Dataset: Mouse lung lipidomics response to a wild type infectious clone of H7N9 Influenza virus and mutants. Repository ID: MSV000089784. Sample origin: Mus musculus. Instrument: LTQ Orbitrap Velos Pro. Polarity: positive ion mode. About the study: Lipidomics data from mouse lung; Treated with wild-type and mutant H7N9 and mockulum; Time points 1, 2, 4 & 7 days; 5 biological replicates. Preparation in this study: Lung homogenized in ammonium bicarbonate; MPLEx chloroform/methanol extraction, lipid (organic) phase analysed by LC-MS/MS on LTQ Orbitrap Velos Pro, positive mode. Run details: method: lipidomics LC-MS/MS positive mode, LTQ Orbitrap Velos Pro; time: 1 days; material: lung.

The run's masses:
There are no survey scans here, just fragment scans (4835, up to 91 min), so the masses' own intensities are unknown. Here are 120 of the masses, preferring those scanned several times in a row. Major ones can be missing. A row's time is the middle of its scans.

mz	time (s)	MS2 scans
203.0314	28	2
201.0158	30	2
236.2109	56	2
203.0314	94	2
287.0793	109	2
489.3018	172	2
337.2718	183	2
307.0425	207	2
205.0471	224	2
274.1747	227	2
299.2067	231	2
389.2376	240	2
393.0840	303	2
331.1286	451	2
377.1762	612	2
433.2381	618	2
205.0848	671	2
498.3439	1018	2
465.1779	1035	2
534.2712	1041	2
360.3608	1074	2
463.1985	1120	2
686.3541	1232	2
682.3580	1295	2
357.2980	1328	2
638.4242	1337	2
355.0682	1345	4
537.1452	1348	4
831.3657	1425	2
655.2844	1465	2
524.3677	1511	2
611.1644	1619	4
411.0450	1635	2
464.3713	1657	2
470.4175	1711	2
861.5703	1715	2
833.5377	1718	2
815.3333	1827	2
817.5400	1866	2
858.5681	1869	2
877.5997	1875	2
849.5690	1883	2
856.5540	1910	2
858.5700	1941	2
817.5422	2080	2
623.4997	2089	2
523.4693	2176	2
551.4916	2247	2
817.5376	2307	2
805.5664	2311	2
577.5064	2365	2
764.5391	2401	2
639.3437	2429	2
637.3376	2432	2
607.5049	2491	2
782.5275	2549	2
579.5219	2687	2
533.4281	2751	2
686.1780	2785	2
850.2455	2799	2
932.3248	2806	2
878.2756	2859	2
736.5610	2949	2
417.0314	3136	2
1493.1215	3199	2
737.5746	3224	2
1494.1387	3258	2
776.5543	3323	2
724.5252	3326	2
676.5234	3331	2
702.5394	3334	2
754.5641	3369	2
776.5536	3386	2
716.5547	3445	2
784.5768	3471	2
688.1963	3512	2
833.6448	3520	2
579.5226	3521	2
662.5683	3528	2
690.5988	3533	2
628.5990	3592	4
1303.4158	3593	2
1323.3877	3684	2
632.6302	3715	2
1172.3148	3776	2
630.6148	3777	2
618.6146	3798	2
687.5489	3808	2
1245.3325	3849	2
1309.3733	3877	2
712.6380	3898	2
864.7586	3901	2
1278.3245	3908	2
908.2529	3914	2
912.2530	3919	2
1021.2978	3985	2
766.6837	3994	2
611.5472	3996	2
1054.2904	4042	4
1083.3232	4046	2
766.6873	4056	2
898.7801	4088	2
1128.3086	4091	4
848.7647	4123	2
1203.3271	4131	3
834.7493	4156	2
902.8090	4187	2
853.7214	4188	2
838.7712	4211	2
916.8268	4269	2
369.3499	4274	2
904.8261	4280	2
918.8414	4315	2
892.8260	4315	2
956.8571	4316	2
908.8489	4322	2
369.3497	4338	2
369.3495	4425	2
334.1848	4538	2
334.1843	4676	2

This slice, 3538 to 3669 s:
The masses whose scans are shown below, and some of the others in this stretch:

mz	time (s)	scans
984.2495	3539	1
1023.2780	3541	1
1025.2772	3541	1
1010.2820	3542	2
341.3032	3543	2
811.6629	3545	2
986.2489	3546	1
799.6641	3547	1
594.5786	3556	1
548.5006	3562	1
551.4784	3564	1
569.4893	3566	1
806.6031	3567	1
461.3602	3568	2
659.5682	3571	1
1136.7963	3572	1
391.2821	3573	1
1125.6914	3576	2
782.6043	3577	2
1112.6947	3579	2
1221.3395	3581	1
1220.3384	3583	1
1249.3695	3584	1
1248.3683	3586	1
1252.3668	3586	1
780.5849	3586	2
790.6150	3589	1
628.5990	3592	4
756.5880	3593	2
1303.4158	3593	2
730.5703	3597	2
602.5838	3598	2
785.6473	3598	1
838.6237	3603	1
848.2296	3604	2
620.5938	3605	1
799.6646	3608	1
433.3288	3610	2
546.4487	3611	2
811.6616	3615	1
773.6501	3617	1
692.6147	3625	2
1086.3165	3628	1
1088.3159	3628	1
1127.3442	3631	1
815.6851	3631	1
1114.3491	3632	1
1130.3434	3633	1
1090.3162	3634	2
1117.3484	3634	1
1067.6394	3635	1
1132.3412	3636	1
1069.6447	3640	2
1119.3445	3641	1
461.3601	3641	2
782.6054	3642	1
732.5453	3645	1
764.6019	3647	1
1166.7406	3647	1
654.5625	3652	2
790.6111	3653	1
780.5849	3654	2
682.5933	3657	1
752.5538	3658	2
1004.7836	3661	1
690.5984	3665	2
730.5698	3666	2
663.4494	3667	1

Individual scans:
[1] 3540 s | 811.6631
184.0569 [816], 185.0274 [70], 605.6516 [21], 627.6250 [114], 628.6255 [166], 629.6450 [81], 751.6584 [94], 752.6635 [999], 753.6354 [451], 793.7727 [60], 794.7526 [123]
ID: A weak lead: SM 42:3;O2, C47H91N2O6P, [M+H]+. A better scan would help confirm this. (p = 0.68)

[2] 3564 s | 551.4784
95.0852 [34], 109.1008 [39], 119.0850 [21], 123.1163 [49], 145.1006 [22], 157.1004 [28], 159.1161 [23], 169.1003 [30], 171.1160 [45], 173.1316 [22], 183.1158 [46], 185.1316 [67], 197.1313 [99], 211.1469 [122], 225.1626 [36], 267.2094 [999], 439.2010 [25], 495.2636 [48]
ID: Tentative composition C38H63O2+. (p = 0.55).
Candidates for C38H62O2 [M+H]+, with the chance of each:
CCCCCCCCCCCCCCCCCC(=O)OCC=C(C)C=CC=C(C)C=CC1=C(C)C=CCC1(C)C (in silico) 0.18
other 0.82

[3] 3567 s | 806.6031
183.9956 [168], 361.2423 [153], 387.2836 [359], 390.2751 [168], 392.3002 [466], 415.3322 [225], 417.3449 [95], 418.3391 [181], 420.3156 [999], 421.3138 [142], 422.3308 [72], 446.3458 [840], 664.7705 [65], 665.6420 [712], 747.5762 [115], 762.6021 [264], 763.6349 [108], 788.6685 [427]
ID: Tentative composition C47H85NO7P+. A better scan would help confirm this.

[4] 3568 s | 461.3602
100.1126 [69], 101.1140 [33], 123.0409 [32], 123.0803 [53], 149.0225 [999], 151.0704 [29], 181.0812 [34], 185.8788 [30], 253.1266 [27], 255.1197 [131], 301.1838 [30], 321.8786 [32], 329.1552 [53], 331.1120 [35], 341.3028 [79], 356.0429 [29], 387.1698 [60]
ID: Likely formula C29H48O4 ([M+H]+, ion C29H49O4+). (p = 0.89).
Candidates for C29H48O4 [M+H]+, with the chance of each:
1-O-decyl 2-O-undecyl benzene-1,2-dicarboxylate, CCCCCCCCCCCOC(=O)c1ccccc1C(=O)OCCCCCCCCCC 0.16
2-henicosoxycarbonylbenzoic acid, CCCCCCCCCCCCCCCCCCCCCOC(=O)c1ccccc1C(=O)O 0.10
2-O-heptan-2-yl 1-O-tetradecyl benzene-1,2-dicarboxylate, CCCCCCCCCCCCCCOC(=O)c1ccccc1C(=O)OC(C)CCCCC 0.03
other 0.71

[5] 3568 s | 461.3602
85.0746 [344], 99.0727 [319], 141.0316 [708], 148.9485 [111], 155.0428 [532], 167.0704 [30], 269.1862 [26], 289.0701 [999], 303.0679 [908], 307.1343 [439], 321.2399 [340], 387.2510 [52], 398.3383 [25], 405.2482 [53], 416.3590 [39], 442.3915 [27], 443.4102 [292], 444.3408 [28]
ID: Composition C29H49O4+; not identified further. A better scan would help confirm this. Some main peaks are unassigned, so the spectrum may be mixed.

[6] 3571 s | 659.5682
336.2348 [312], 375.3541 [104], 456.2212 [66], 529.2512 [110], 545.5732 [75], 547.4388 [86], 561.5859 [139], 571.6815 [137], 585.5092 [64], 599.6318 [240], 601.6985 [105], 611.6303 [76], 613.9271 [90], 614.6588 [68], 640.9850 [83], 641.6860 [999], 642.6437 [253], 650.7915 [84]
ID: Reads as inorganic or metal-containing ion. (p = 0.65)

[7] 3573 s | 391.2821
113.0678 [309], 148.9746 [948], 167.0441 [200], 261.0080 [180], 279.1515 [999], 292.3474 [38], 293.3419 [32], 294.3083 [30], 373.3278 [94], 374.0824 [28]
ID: Tentative composition C24H39O4+. A better scan would help confirm this. Some main peaks are unassigned, so the spectrum may be mixed.

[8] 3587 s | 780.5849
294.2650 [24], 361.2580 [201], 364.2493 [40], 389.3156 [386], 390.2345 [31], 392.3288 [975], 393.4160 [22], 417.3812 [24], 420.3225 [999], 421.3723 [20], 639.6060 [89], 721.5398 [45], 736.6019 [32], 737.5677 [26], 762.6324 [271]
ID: Tentative composition C45H83NO7P+. (p = 0.80)

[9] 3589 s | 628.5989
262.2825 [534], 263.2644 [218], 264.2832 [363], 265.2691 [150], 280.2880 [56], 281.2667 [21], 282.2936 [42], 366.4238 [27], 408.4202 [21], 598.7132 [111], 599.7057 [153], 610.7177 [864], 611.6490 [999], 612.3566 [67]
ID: Composition C42H78NO2+; not identified further. A better scan would help confirm this. Some main peaks are unassigned, so the spectrum may be mixed.

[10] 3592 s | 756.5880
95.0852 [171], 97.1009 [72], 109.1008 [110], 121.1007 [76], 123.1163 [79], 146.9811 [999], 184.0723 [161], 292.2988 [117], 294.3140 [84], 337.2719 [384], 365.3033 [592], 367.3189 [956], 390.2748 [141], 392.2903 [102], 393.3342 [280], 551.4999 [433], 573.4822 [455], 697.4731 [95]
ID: Tentative composition C43H83NO7P+. (p = 0.69)

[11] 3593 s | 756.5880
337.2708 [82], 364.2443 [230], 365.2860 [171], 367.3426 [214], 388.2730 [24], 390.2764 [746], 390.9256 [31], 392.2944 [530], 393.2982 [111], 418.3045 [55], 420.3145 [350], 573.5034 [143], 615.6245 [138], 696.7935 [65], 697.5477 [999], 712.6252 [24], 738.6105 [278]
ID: Tentative composition C43H83NO7P+. A better scan would help confirm this. (p = 0.65)

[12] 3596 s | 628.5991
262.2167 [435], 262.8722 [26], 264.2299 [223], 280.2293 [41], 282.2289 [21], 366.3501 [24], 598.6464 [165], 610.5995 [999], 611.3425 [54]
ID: Composition C42H78NO2+; not identified further. A better scan would help confirm this. Some main peaks are unassigned, so the spectrum may be mixed.

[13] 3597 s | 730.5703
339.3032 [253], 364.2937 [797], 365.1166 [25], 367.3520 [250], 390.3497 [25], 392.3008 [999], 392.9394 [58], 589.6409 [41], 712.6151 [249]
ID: Composition C41H81NO7P+; not identified further. A better scan would help confirm this.

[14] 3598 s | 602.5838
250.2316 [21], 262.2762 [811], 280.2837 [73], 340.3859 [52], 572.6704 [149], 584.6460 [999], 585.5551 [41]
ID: Composition C40H76NO2+; not identified further. A better scan would help confirm this. Some main peaks are unassigned, so the spectrum may be mixed.

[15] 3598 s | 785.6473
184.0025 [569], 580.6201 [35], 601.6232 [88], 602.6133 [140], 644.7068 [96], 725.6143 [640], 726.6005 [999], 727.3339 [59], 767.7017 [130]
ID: Probably SM 40:2;O2, C45H89N2O6P, as [M+H]+.

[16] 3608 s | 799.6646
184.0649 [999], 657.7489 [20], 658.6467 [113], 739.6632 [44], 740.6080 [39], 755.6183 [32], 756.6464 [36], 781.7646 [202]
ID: Precursor loses C2H8NO4P to 658.6467. Likely formula C46H91N2O6P ([M+H]+, ion C46H92N2O6P+). A better scan would help confirm this. (p = 0.74)

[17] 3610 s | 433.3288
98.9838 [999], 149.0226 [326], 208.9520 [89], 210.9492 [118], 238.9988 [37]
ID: Tentative composition C27H45O4+. Some main peaks are unassigned, so the spectrum may be mixed.

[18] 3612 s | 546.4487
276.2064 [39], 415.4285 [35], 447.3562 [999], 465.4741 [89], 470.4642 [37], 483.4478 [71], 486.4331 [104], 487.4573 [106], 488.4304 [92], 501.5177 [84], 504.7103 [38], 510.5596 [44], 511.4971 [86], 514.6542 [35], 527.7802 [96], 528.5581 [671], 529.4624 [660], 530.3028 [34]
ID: Tentative composition C34H60NO4+. Some main peaks are unassigned, so the spectrum may be mixed.

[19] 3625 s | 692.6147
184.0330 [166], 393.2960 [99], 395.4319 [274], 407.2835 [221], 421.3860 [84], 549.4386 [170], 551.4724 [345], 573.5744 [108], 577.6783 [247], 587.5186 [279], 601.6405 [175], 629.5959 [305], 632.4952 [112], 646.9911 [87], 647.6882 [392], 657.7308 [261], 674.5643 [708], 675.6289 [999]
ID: Tentative composition C43H82NO5+. Some main peaks are unassigned, so the spectrum may be mixed.

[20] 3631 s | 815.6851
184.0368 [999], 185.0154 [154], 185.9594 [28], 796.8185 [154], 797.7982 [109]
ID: A weak lead: SM 42:2;O2, C47H93N2O6P, [M+H]+. The selected precursor is its M+2 isotope peak. (p = 0.51)

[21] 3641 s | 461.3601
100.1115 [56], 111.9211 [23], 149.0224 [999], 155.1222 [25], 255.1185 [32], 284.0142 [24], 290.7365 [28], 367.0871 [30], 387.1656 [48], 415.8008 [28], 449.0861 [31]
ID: Likely formula C29H48O4 ([M+H]+, ion C29H49O4+). (p = 0.91).
Candidates for C29H48O4 [M+H]+, with the chance of each:
1-O-decyl 2-O-undecyl benzene-1,2-dicarboxylate, CCCCCCCCCCCOC(=O)c1ccccc1C(=O)OCCCCCCCCCC 0.16
2-henicosoxycarbonylbenzoic acid, CCCCCCCCCCCCCCCCCCCCCOC(=O)c1ccccc1C(=O)O 0.10
2-O-heptan-2-yl 1-O-tetradecyl benzene-1,2-dicarboxylate, CCCCCCCCCCCCCCOC(=O)c1ccccc1C(=O)OC(C)CCCCC 0.03
other 0.71

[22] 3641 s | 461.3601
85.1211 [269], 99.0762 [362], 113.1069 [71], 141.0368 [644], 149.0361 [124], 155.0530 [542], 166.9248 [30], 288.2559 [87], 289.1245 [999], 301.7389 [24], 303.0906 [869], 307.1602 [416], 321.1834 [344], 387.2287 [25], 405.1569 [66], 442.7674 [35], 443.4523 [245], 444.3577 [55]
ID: Composition C29H49O4+; not identified further. A better scan would help confirm this. Some main peaks are unassigned, so the spectrum may be mixed.

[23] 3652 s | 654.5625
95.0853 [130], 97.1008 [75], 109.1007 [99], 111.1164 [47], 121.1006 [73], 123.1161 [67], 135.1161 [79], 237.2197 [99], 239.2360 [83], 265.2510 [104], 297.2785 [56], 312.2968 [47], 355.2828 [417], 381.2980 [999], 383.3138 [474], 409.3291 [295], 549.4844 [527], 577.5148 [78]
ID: Assigned ions: 549.4844 C35H65O4+, 383.3138 C23H43O4+, 381.2980 C23H41O4+, 355.2828 C21H39O4+. Tentative composition C39H76NO6+.

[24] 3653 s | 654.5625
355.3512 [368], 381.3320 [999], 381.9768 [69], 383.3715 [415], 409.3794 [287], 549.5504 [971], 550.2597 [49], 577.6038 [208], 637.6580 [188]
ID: Composition C39H76NO6+; not identified further. A better scan would help confirm this.

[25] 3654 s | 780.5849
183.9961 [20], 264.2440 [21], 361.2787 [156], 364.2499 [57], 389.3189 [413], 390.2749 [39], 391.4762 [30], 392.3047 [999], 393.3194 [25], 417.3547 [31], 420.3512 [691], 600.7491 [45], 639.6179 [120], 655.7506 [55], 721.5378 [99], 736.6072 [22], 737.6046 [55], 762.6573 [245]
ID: Composition C45H83NO7P+; not identified further. A better scan would help confirm this. (p = 0.98)

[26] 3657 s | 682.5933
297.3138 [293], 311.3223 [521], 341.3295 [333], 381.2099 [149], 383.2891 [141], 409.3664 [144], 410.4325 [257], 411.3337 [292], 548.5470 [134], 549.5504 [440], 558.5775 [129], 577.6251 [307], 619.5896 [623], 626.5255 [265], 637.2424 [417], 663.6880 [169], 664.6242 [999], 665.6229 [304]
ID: Tentative composition C41H80NO6+. A better scan would help confirm this.

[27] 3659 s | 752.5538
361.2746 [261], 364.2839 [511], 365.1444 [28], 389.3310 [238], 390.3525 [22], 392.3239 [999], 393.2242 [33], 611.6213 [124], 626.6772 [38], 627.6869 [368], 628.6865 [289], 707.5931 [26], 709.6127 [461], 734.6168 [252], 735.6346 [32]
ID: Tentative composition C43H79NO7P+.

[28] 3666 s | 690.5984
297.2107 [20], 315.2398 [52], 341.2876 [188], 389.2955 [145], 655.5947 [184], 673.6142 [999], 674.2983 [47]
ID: Composition C43H80NO5+; not identified further. A better scan would help confirm this. Some main peaks are unassigned, so the spectrum may be mixed.

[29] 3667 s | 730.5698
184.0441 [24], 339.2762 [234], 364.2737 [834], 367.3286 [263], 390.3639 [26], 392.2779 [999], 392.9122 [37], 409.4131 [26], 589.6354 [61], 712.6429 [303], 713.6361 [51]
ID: Tentative composition C41H81NO7P+. (p = 0.63)

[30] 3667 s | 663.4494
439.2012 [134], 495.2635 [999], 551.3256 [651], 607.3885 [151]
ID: Precursor loses C4H8 to 607.3885. [M+H]+ of C42H63O4P, probably Tris(2,4-di-tert-butylphenyl)phosphate, CC(C)(C)c1ccc(OP(=O)(Oc2ccc(C(C)(C)C)cc2C(C)(C)C)Oc2ccc(C(C)(C)C)cc2C(C)(C)C)c(C(C)(C)C)c1. (p = 0.80). Class: Organic phosphoric acids and derivatives.
Candidates for C42H63O4P [M+H]+, with the chance of each:
Tris(2,4-di-tert-butylphenyl)phosphate, CC(C)(C)c1ccc(OP(=O)(Oc2ccc(C(C)(C)C)cc2C(C)(C)C)Oc2ccc(C(C)(C)C)cc2C(C)(C)C)c(C(C)(C)C)c1 0.80
tris(3,5-ditert-butylphenyl) phosphate, CC(C)(C)c1cc(OP(=O)(Oc2cc(C(C)(C)C)cc(C(C)(C)C)c2)Oc2cc(C(C)(C)C)cc(C(C)(C)C)c2)cc(C(C)(C)C)c1 0.04
other 0.16

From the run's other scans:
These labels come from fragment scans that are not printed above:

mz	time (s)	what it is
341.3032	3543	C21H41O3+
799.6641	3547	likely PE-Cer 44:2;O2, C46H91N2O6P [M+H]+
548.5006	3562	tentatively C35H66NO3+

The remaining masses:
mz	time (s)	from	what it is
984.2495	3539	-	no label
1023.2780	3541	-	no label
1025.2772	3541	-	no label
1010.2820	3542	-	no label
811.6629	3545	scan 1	tentatively SM 42:3;O2, C47H91N2O6P [M+H]+
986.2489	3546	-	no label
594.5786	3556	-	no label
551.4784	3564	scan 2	tentatively C38H63O2+
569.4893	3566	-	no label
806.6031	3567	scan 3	tentatively C47H85NO7P+
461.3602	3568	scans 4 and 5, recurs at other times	probably C29H48O4 [M+H]+ (perhaps background, or a peak's tail)
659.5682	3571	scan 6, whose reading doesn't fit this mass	no label
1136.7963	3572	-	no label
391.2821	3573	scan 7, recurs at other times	tentatively C24H39O4+ (the spectrum may be mixed) (perhaps background, or a peak's tail)
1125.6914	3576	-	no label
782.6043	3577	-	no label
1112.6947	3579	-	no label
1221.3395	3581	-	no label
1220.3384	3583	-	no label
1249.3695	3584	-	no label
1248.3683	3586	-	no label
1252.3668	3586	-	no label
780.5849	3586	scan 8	tentatively C45H83NO7P+
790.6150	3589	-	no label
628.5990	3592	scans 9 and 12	probably C42H78NO2+ (the spectrum may be mixed)
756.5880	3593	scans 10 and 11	tentatively C43H83NO7P+
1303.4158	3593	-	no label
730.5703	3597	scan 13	probably C41H81NO7P+
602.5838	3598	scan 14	probably C40H76NO2+ (the spectrum may be mixed)
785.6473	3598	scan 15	likely SM 40:2;O2, C45H89N2O6P [M+H]+
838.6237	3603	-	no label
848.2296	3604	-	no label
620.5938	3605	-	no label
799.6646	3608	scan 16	probably C46H91N2O6P [M+H]+
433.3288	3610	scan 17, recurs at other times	tentatively C27H45O4+ (the spectrum may be mixed) (perhaps background, or a peak's tail)
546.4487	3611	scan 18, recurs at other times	tentatively C34H60NO4+ (the spectrum may be mixed) (perhaps background, or a peak's tail)
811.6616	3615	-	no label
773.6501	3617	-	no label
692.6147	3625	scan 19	tentatively C43H82NO5+ (the spectrum may be mixed)
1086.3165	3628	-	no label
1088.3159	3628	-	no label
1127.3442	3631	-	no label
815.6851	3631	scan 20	perhaps an isotope peak of C47H94N2O6P+
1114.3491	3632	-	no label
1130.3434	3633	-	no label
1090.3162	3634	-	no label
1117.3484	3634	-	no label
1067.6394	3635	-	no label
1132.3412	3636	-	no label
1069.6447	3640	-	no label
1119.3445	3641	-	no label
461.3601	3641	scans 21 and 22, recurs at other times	probably C29H48O4 [M+H]+ (perhaps background, or a peak's tail)
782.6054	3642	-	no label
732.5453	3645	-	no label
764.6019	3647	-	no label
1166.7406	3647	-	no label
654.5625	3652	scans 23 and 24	tentatively C39H76NO6+
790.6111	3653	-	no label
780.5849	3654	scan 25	probably C45H83NO7P+
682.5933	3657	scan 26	tentatively C41H80NO6+
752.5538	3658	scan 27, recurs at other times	tentatively C43H79NO7P+ (perhaps background, or a peak's tail)
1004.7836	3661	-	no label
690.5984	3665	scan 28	probably C43H80NO5+ (the spectrum may be mixed)
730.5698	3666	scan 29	tentatively C41H81NO7P+
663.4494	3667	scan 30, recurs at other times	likely Tris(2,4-di-tert-butylphenyl)phosphate, C42H63O4P [M+H]+, usually a lab contaminant (perhaps background, or a peak's tail)